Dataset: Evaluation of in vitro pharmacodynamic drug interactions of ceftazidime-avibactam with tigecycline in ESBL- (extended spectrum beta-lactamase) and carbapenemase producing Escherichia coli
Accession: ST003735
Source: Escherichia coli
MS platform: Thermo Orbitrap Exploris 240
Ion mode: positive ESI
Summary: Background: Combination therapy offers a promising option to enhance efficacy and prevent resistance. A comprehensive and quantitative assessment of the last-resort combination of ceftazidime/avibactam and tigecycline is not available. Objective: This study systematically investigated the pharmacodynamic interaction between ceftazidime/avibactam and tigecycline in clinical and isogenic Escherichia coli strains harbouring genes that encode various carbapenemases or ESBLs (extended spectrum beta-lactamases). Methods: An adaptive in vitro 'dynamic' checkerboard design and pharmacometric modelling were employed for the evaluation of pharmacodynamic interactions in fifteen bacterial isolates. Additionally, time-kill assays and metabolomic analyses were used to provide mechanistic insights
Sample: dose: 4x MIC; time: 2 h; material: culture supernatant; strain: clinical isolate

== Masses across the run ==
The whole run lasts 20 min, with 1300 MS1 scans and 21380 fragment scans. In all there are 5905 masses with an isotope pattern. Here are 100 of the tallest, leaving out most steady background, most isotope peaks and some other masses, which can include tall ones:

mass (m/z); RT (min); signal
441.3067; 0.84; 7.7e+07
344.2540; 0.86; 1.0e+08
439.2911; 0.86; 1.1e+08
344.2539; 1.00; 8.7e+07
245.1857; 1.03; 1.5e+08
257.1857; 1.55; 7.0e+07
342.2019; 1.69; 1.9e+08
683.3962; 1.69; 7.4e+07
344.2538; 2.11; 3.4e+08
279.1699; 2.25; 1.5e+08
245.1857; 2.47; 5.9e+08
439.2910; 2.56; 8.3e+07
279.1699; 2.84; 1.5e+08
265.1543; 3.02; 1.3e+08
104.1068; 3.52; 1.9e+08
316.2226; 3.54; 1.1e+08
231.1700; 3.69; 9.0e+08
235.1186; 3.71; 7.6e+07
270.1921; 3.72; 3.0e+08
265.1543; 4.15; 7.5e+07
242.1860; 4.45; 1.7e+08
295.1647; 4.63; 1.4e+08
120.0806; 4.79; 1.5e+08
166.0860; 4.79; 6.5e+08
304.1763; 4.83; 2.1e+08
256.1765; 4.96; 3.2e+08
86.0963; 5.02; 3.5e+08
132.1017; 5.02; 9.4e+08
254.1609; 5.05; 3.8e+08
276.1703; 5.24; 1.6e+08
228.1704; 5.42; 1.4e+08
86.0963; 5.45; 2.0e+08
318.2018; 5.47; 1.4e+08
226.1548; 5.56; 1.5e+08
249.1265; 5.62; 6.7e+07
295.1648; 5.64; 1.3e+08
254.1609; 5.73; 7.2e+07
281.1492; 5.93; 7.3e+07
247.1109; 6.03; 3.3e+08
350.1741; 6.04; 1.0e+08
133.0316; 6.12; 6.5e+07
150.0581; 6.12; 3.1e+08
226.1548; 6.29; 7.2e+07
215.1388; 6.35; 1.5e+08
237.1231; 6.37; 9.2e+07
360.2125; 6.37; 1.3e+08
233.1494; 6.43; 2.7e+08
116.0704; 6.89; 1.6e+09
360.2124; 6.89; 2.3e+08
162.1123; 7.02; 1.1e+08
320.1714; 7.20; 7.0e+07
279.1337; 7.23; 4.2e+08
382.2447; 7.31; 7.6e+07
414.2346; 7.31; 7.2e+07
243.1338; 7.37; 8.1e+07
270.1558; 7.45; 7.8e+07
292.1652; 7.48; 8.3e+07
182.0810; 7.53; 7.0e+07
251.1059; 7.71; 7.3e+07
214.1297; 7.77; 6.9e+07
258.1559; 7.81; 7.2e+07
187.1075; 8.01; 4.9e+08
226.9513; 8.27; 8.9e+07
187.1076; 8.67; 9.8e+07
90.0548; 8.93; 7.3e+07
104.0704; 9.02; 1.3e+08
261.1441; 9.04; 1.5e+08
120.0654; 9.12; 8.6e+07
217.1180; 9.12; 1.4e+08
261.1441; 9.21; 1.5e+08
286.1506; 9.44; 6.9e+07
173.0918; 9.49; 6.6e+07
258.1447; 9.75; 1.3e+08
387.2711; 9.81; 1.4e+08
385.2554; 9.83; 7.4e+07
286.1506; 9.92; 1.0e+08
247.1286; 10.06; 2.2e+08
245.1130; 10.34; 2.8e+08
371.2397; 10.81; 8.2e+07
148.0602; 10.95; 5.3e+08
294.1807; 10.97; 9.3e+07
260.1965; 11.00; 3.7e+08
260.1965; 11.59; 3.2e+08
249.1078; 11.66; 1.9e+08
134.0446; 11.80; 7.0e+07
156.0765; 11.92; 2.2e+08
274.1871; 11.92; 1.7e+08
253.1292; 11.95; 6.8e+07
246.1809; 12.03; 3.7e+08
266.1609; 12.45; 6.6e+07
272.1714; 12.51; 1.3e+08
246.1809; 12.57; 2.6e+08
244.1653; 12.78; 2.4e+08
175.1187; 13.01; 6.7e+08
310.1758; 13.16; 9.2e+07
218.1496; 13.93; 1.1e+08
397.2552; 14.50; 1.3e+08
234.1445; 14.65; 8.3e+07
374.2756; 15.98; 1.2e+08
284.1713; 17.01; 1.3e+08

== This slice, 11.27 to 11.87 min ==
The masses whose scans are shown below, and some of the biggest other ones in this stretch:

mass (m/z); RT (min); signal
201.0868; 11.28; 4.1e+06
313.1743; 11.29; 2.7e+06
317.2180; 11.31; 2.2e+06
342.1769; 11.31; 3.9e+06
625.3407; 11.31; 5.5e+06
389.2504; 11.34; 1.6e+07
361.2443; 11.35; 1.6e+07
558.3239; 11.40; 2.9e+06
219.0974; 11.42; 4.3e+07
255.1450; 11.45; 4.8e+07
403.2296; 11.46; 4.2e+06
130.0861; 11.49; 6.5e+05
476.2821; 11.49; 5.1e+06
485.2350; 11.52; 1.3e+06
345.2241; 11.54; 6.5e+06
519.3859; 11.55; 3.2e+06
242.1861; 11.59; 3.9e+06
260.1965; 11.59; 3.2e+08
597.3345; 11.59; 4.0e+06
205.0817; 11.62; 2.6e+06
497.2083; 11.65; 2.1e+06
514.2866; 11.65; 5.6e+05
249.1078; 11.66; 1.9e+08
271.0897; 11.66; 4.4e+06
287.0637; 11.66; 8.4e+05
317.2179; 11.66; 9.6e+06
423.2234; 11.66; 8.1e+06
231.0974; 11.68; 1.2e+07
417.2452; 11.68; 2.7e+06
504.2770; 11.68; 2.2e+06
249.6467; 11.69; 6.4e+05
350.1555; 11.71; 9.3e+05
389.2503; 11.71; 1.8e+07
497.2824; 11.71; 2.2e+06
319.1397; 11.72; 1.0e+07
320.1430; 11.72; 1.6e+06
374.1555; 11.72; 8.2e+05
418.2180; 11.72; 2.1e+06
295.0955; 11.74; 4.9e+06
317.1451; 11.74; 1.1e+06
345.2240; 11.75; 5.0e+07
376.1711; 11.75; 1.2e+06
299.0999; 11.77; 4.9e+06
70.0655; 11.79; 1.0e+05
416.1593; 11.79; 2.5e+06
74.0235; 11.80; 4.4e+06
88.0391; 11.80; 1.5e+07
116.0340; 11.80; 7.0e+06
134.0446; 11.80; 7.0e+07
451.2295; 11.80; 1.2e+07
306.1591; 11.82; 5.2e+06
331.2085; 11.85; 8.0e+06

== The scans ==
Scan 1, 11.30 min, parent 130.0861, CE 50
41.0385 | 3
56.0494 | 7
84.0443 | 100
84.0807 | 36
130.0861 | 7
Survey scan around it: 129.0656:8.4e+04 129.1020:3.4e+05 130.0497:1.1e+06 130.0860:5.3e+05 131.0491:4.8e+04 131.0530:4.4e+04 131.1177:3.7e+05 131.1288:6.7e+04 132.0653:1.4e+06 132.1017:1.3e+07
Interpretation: Ion C6H12NO2+, likely [M+H]+ of C6H11NO2; structure open. Class: Carboxylic acids and derivatives.
Possible structures for C6H11NO2 [M+H]+ (probability): Pipecolic acid, O=C(O)C1CCCCN1 (34%); none of these (66%)
Peaks: 56.0494 C3H6N+ (loss of C3H6O2); 84.0443 C4H6NO+ (loss of C2H6O); 84.0807 C5H10N+ (loss of CH2O2); 130.0861 C6H12NO2+ precursor

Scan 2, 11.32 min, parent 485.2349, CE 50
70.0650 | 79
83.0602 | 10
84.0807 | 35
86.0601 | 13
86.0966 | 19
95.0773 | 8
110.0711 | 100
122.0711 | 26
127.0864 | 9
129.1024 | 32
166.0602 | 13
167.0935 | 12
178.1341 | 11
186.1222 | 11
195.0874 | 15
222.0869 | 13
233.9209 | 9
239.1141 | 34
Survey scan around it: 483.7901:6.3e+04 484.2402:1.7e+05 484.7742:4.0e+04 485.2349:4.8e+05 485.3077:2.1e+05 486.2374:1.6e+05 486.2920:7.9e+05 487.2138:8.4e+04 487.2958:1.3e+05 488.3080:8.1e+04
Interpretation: Ion formula C20H33N6O8+; adduct and structure open.
Peaks: 70.0650 C4H8N+; 83.0602 C4H7N2+; 84.0807 C5H10N+; 86.0601 C4H8NO+; 86.0966 C5H12N+; 110.0711 C5H8N3+; 122.0711 C6H8N3+; 127.0864 C6H11N2O+; 129.1024 C6H13N2O+; 166.0602 C7H8N3O2+; 167.0935 C7H11N4O+; 178.1341 C10H16N3+; 195.0874 C8H11N4O2+; 222.0869 C10H12N3O3+; 239.1141 C10H15N4O3+

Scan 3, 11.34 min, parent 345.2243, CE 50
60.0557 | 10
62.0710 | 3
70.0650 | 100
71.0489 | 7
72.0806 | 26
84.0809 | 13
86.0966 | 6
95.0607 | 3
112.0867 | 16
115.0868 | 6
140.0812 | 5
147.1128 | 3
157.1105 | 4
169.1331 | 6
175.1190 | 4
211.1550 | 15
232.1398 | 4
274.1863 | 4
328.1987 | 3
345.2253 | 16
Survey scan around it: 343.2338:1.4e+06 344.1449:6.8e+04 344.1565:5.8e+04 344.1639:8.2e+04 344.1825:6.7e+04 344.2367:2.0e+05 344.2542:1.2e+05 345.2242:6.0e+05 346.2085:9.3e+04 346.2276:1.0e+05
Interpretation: Ion C14H29N6O4+, likely [M+H]+ of C14H28N6O4; structure open. Class: Polypeptides.
Possible structures for C14H28N6O4 [M+H]+ (probability): Arg-Val-Ala, CC(NC(=O)C(NC(=O)C(N)CCCN=C(N)N)C(C)C)C(=O)O (49%); none of these (51%)
Peaks: 70.0650 C4H8N+; 71.0489 C4H7O+; 72.0806 C4H10N+; 84.0809 C5H10N+; 86.0966 C5H12N+; 112.0867 C5H10N3+; 115.0868 C5H11N2O+; 140.0812 C6H10N3O+; 169.1331 C9H17N2O+; 175.1190 C6H15N4O2+; 211.1550 C10H19N4O+; 232.1398 C8H18N5O3+; 345.2253 C14H29N6O4+ precursor

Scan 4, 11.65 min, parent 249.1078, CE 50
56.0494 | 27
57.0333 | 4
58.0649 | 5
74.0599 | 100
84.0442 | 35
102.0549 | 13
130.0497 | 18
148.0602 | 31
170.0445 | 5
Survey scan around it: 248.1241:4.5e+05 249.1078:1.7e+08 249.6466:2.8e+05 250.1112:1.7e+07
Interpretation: Likely Thr-Glu, CC(O)C(N)C(=O)NC(CCC(=O)O)C(=O)O or a close isomer (C9H16N2O6, [M+H]+). Class: Carboxylic acids and derivatives.
Peaks: 56.0494 C3H6N+; 57.0333 C3H5O+; 58.0649 C3H8N+; 74.0599 C3H8NO+; 84.0442 C4H6NO+; 102.0549 C4H8NO2+; 130.0497 C5H8NO3+; 148.0602 C5H10NO4+; 170.0445 C7H8NO4+

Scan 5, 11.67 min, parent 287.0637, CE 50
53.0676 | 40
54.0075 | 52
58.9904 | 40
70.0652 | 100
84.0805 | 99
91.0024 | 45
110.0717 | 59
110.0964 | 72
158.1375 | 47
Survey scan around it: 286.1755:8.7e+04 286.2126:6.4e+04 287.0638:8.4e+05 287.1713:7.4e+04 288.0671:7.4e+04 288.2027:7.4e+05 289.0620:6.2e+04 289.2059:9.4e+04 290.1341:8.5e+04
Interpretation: Comes out with scan 4, and together they fit one molecule, C9H16N2O6, as [M+H]+ there and [M+K]+ here. Tentatively Thr-Glu, CC(O)C(N)C(=O)NC(CCC(=O)O)C(=O)O or a related isomer (C9H16N2O6, [M+K]+). Class: Carboxylic acids and derivatives. This ion alone may not settle the call.
Peaks: 70.0652 C4H8N+; 84.0805 C5H10N+; 91.0024 C2H3O4+; 110.0964 C7H12N+

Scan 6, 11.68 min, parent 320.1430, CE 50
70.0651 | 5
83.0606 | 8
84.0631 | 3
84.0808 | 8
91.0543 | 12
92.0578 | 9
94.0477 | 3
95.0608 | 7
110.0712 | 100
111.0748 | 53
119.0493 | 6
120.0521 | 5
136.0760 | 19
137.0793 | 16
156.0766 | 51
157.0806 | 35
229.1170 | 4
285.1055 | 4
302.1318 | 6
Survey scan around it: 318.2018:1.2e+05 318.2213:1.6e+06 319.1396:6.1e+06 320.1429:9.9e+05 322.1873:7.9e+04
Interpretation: Likely YH dipeptide, NC(Cc1ccc(O)cc1)C(=O)NC(Cc1cnc[nH]1)C(=O)O or a close isomer (C15H18N4O4, [M+H]+). Class: Carboxylic acids and derivatives. The selected precursor is its M+1 isotope peak.

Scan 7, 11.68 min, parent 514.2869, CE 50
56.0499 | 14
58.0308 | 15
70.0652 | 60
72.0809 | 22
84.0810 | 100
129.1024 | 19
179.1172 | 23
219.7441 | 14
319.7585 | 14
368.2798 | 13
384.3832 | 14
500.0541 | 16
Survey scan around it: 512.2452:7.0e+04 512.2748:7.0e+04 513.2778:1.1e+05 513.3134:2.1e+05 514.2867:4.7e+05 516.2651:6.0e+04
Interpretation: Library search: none. Ranked ion formulas (unconfirmed): C23H40N5O8+, score 0.15. Small ions: 129.1024 C6H13N2O+, 84.0810 C5H10N+, 72.0809 C4H10N+, 70.0652 C4H8N+, 56.0499 C3H6N+. Often a marker: 84.0810 (lysine or pipecolate immonium), 70.0652 (proline immonium); isomers are possible.

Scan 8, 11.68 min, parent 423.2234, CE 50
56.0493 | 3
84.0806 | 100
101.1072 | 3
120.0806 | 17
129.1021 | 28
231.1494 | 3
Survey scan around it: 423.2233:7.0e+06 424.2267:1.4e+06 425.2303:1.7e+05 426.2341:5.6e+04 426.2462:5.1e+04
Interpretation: Tentatively Lys-Phe-Glu, NCCCCC(N)C(=O)NC(Cc1ccccc1)C(=O)NC(CCC(=O)O)C(=O)O or a related isomer (C20H30N4O6, [M+H]+). Class: Polypeptides.
Peaks: 84.0806 C5H10N+; 120.0806 C8H10N+; 129.1021 C6H13N2O+

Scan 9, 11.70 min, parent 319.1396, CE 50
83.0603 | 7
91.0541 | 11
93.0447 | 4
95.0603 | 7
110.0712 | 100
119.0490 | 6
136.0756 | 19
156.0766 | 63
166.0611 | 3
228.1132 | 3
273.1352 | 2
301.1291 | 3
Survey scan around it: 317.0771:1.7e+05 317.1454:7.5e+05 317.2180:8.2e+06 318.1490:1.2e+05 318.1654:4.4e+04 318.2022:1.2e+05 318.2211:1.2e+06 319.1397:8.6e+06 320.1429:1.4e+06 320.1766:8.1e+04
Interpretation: Likely YH dipeptide, NC(Cc1ccc(O)cc1)C(=O)NC(Cc1cnc[nH]1)C(=O)O or a close isomer (C15H18N4O4, [M+H]+).
Peaks: 83.0603 C4H7N2+; 91.0541 C7H7+; 95.0603 C5H7N2+; 110.0712 C5H8N3+; 119.0490 C8H7O+; 136.0756 C8H10NO+; 156.0766 C6H10N3O2+

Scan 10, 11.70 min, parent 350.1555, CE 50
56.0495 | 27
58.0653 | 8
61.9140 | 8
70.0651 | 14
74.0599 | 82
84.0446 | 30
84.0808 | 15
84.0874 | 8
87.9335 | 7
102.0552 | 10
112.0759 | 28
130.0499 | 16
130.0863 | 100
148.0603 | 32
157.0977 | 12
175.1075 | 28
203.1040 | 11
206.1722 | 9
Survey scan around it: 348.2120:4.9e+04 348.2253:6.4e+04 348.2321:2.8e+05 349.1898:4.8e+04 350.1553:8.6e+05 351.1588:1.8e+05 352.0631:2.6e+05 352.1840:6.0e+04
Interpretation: Tentatively Thr-Thr-Glu, CC(O)C(N)C(=O)NC(C(=O)NC(CCC(=O)O)C(=O)O)C(C)O or a related isomer (C13H23N3O8, [M+H]+).
Peaks: 56.0495 C3H6N+; 58.0653 C3H8N+; 70.0651 C4H8N+; 74.0599 C3H8NO+; 84.0446 C4H6NO+; 84.0808 C5H10N+; 102.0552 C4H8NO2+; 112.0759 C6H10NO+; 130.0499 C5H8NO3+; 130.0863 C6H12NO2+; 148.0603 C5H10NO4+; 157.0977 C7H13N2O2+; 175.1075 C7H15N2O3+

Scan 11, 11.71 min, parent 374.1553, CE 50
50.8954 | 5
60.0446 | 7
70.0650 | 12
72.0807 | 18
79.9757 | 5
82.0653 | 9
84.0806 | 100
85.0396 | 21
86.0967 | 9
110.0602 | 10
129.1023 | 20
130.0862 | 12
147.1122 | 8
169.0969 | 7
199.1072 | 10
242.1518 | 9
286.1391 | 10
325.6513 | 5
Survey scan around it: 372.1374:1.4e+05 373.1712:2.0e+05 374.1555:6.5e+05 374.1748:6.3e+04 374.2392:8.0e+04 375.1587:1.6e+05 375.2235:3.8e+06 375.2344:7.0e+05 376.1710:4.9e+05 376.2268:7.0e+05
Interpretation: Ion formula probably C15H24N3O8+.
Peaks: 60.0446 C2H6NO+; 70.0650 C4H8N+; 72.0807 C4H10N+; 82.0653 C5H8N+; 84.0806 C5H10N+; 85.0396 C3H5N2O+; 86.0967 C5H12N+; 110.0602 C6H8NO+; 129.1023 C6H13N2O+; 130.0862 C6H12NO2+; 147.1122 C6H15N2O2+; 169.0969 C8H13N2O2+; 199.1072 C9H15N2O3+; 286.1391 C12H20N3O5+ (loss of C3H4O3)

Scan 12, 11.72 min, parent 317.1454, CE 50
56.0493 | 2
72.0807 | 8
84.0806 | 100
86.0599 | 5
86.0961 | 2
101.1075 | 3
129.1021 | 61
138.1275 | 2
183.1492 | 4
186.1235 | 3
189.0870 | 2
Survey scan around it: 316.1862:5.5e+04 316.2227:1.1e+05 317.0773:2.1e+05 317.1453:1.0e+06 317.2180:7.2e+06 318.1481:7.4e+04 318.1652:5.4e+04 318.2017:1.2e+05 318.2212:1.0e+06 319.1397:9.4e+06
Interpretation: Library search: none. Ranked ion formulas (unconfirmed): C12H21N4O6+, score 0.83. The first would be C12H20N4O6 as [M+H]+. Under C12H21N4O6+: assigned ions: 129.1021 C6H13N2O+, 86.0599 C4H8NO+, 84.0806 C5H10N+, 72.0807 C4H10N+. The spectrum may be mixed.

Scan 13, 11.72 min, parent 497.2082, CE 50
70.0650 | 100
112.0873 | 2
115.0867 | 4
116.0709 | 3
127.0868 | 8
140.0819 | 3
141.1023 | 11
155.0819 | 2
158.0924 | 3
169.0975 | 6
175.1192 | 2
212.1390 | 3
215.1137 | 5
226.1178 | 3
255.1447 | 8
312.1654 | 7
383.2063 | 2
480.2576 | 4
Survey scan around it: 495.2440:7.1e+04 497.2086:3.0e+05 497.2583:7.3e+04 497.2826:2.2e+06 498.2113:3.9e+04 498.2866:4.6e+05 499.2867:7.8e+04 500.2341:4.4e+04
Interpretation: Ion C18H33N4O12+, likely [2M+H]+ of C9H16N2O6; structure open. Class: Carboxylic acids and derivatives. This ion alone may not settle the call. The spectrum may be mixed.
Peaks: 70.0650 C4H8N+; 127.0868 C6H11N2O+; 141.1023 C7H13N2O+; 169.0975 C8H13N2O2+; 215.1137 C8H15N4O3+; 255.1447 C11H19N4O3+; 312.1654 C12H26NO8+

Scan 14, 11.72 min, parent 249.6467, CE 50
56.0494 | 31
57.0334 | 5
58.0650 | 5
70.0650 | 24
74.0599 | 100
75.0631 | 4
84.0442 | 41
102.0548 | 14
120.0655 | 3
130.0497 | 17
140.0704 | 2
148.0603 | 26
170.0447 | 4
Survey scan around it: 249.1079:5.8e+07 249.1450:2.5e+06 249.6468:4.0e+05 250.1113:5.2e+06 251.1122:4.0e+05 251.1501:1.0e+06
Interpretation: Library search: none. No formula scored well. The spectrum may be mixed.

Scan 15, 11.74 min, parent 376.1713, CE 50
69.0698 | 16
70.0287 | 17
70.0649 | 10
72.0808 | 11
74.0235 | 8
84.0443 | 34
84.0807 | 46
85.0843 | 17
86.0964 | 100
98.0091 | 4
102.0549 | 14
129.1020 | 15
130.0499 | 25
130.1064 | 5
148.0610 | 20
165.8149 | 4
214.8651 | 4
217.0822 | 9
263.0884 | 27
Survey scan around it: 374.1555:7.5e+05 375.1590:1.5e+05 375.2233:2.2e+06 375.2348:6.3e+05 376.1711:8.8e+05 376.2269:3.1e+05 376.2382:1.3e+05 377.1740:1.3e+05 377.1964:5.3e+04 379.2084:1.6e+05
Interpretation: Ion C15H26N3O8+, likely [M+H]+ of C15H25N3O8; structure open.
Possible structures for C15H25N3O8 [M+H]+ (probability): Leu-Asp-Glu, CC(C)CC(N)C(=O)NC(CC(=O)O)C(=O)NC(CCC(=O)O)C(=O)O (13%); Ile-Asp-Glu, CCC(C)C(N)C(=O)NC(CC(=O)O)C(=O)NC(CCC(=O)O)C(=O)O (8%); none of these (79%)
Peaks: 69.0698 C5H9+; 70.0287 C3H4NO+; 70.0649 C4H8N+; 72.0808 C4H10N+; 74.0235 C2H4NO2+; 84.0443 C4H6NO+; 84.0807 C5H10N+; 86.0964 C5H12N+; 102.0549 C4H8NO2+; 129.1020 C6H13N2O+; 130.0499 C5H8NO3+; 148.0610 C5H10NO4+; 217.0822 C8H13N2O5+

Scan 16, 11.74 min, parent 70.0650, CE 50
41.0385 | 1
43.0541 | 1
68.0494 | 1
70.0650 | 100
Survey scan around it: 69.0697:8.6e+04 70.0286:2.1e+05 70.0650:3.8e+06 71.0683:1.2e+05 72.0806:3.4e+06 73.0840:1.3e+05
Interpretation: Ion formula C4H8N+; adduct and structure open. Possibly formed in the source.
Peaks: 41.0385 C3H5+ (loss of CH3N); 43.0541 C3H7+ (loss of HCN); 70.0650 C4H8N+ precursor

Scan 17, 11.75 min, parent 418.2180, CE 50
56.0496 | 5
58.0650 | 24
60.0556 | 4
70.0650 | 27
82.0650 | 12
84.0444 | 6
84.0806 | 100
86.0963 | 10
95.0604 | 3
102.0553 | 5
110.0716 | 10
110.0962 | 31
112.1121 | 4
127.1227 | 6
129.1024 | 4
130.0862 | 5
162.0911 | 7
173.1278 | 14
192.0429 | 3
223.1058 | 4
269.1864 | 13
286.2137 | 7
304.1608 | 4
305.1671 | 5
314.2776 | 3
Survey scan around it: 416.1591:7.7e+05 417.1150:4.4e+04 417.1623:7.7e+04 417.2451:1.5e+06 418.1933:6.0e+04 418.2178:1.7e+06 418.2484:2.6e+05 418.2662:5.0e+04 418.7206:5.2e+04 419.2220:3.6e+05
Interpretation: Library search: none. Ranked ion formulas (unconfirmed): C18H32N3O8+, score 0.77. The first would be C18H31N3O8 as [M+H]+. Under C18H32N3O8+: fragments: 269.1864 C14H25N2O3+, 173.1278 C8H17N2O2+, 162.0911 C10H12NO+, 130.0862 C6H12NO2+, 127.1227 C7H15N2+, 112.1121 C7H14N+, 110.0962 C7H12N+, 110.0716 C5H8N3+, 102.0553 C4H8NO2+, 86.0963 C5H12N+, 84.0806 C5H10N+, 84.0444 C4H6NO+, 82.0650 C5H8N+, 70.0650 C4H8N+, 58.0650 C3H8N+, 56.0496 C3H6N+.

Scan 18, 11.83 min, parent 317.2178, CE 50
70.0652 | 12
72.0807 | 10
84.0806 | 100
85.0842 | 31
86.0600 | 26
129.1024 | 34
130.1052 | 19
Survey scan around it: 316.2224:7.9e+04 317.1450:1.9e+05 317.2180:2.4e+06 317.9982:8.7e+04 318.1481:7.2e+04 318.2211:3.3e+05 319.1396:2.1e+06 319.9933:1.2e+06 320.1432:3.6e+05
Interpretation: Ion C14H29N4O4+, likely [M+H]+ of C14H28N4O4; structure open.
Peaks: 70.0652 C4H8N+; 72.0807 C4H10N+; 84.0806 C5H10N+; 86.0600 C4H8NO+; 129.1024 C6H13N2O+

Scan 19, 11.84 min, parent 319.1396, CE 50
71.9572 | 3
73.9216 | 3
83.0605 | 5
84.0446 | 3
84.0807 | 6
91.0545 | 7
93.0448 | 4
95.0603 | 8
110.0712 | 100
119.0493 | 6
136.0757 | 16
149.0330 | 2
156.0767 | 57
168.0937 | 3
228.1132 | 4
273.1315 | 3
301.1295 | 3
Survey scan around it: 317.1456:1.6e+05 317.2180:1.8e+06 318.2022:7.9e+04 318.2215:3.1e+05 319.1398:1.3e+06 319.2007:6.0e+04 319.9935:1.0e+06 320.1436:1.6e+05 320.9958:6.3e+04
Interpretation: Likely YH dipeptide, NC(Cc1ccc(O)cc1)C(=O)NC(Cc1cnc[nH]1)C(=O)O or a close isomer (C15H18N4O4, [M+H]+).
Peaks: 83.0605 C4H7N2+; 84.0807 C5H10N+; 91.0545 C7H7+; 95.0603 C5H7N2+; 110.0712 C5H8N3+; 119.0493 C8H7O+; 136.0757 C8H10NO+; 156.0767 C6H10N3O2+; 228.1132 C13H14N3O+ (loss of C2H5NO3)

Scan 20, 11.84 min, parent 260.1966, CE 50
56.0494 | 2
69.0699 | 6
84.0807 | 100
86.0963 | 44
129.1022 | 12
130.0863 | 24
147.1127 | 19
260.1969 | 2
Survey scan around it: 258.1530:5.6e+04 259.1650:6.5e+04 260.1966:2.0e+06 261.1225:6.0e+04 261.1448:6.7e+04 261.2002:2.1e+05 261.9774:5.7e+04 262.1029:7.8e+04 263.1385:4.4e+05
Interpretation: Tentatively H-Lys-Leu-OH, CC(C)CC(NC(=O)C(N)CCCCN)C(=O)O or a related isomer (C12H25N3O3, [M+H]+). Class: Carboxylic acids and derivatives.
Peaks: 69.0699 C5H9+; 84.0807 C5H10N+; 86.0963 C5H12N+; 129.1022 C6H13N2O+; 130.0863 C6H12NO2+; 147.1127 C6H15N2O2+; 260.1969 C12H26N3O3+ precursor

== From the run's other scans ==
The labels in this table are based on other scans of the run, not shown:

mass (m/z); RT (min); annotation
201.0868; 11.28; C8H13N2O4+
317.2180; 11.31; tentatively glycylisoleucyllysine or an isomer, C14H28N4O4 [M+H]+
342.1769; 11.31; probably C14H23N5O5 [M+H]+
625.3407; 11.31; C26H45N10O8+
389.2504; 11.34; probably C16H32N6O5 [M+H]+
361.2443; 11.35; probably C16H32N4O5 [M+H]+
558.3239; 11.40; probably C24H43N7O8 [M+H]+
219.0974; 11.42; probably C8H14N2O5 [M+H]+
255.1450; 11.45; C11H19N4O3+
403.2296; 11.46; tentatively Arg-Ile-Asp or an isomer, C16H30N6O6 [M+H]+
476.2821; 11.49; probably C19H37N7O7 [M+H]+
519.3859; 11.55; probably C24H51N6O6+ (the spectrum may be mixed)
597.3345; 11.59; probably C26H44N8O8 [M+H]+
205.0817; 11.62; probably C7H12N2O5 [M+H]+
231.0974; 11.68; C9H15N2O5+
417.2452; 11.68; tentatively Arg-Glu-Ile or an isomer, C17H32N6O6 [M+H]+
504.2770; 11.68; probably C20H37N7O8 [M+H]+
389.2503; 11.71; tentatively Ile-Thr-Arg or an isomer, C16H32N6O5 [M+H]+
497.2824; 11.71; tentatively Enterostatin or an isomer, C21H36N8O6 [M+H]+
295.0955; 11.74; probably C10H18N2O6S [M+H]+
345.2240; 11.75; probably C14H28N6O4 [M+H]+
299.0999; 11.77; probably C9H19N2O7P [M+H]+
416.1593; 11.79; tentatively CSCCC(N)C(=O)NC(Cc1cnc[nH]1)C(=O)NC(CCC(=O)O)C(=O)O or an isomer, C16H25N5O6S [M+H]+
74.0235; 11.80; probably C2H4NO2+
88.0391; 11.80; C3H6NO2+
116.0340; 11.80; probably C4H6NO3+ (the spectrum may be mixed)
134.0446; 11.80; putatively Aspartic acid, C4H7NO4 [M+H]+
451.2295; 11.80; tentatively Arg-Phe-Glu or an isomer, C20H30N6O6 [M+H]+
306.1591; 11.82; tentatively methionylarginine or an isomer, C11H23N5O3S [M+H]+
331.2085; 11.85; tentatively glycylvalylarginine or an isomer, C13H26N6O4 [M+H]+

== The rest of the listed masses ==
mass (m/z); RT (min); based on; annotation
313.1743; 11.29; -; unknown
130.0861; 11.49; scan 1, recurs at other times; probably C6H11NO2 [M+H]+ (perhaps background, or a peak's tail)
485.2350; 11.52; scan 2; C20H33N6O8+
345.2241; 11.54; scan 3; probably C14H28N6O4 [M+H]+
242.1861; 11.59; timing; probably [M+H-H2O]+ of the molecule that gives 260.1965 (tentatively H-Lys-Leu-OH or an isomer)
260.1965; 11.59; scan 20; tentatively H-Lys-Leu-OH or an isomer, C12H25N3O3 [M+H]+
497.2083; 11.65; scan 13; probably C9H16N2O6 [2M+H]+ (the spectrum may be mixed)
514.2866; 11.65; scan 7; unknown
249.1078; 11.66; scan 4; likely Thr-Glu or an isomer, C9H16N2O6 [M+H]+
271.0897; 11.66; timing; probably [M+Na]+ of the molecule that gives 249.1078 (likely Thr-Glu or an isomer)
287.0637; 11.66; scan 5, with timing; probably [M+K]+ of the molecule that gives 249.1078 (likely Thr-Glu or an isomer)
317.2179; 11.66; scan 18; probably C14H28N4O4 [M+H]+
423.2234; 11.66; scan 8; tentatively Lys-Phe-Glu or an isomer, C20H30N4O6 [M+H]+
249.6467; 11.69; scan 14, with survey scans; probably an isotope peak of 249.1450
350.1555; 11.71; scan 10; tentatively Thr-Thr-Glu or an isomer, C13H23N3O8 [M+H]+
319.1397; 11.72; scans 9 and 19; likely YH dipeptide or an isomer, C15H18N4O4 [M+H]+
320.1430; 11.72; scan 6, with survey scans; probably an isotope peak of 319.1397
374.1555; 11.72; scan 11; tentatively C15H24N3O8+
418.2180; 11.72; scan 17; unknown
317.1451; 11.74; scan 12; unknown
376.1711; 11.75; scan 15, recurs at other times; probably C15H25N3O8 [M+H]+ (perhaps background, or a peak's tail)
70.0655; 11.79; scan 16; C4H8N+

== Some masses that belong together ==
- At 11.59 min, 2 masses probably come from one molecule, tentatively H-Lys-Leu-OH or an isomer (C12H25N3O3): 260.1965 [M+H]+ and 242.1861 [M+H-H2O]+.
- At 11.66 min, 3 masses probably come from one molecule, likely Thr-Glu or an isomer (C9H16N2O6): 249.1078 [M+H]+, 271.0897 [M+Na]+ and 287.0637 [M+K]+.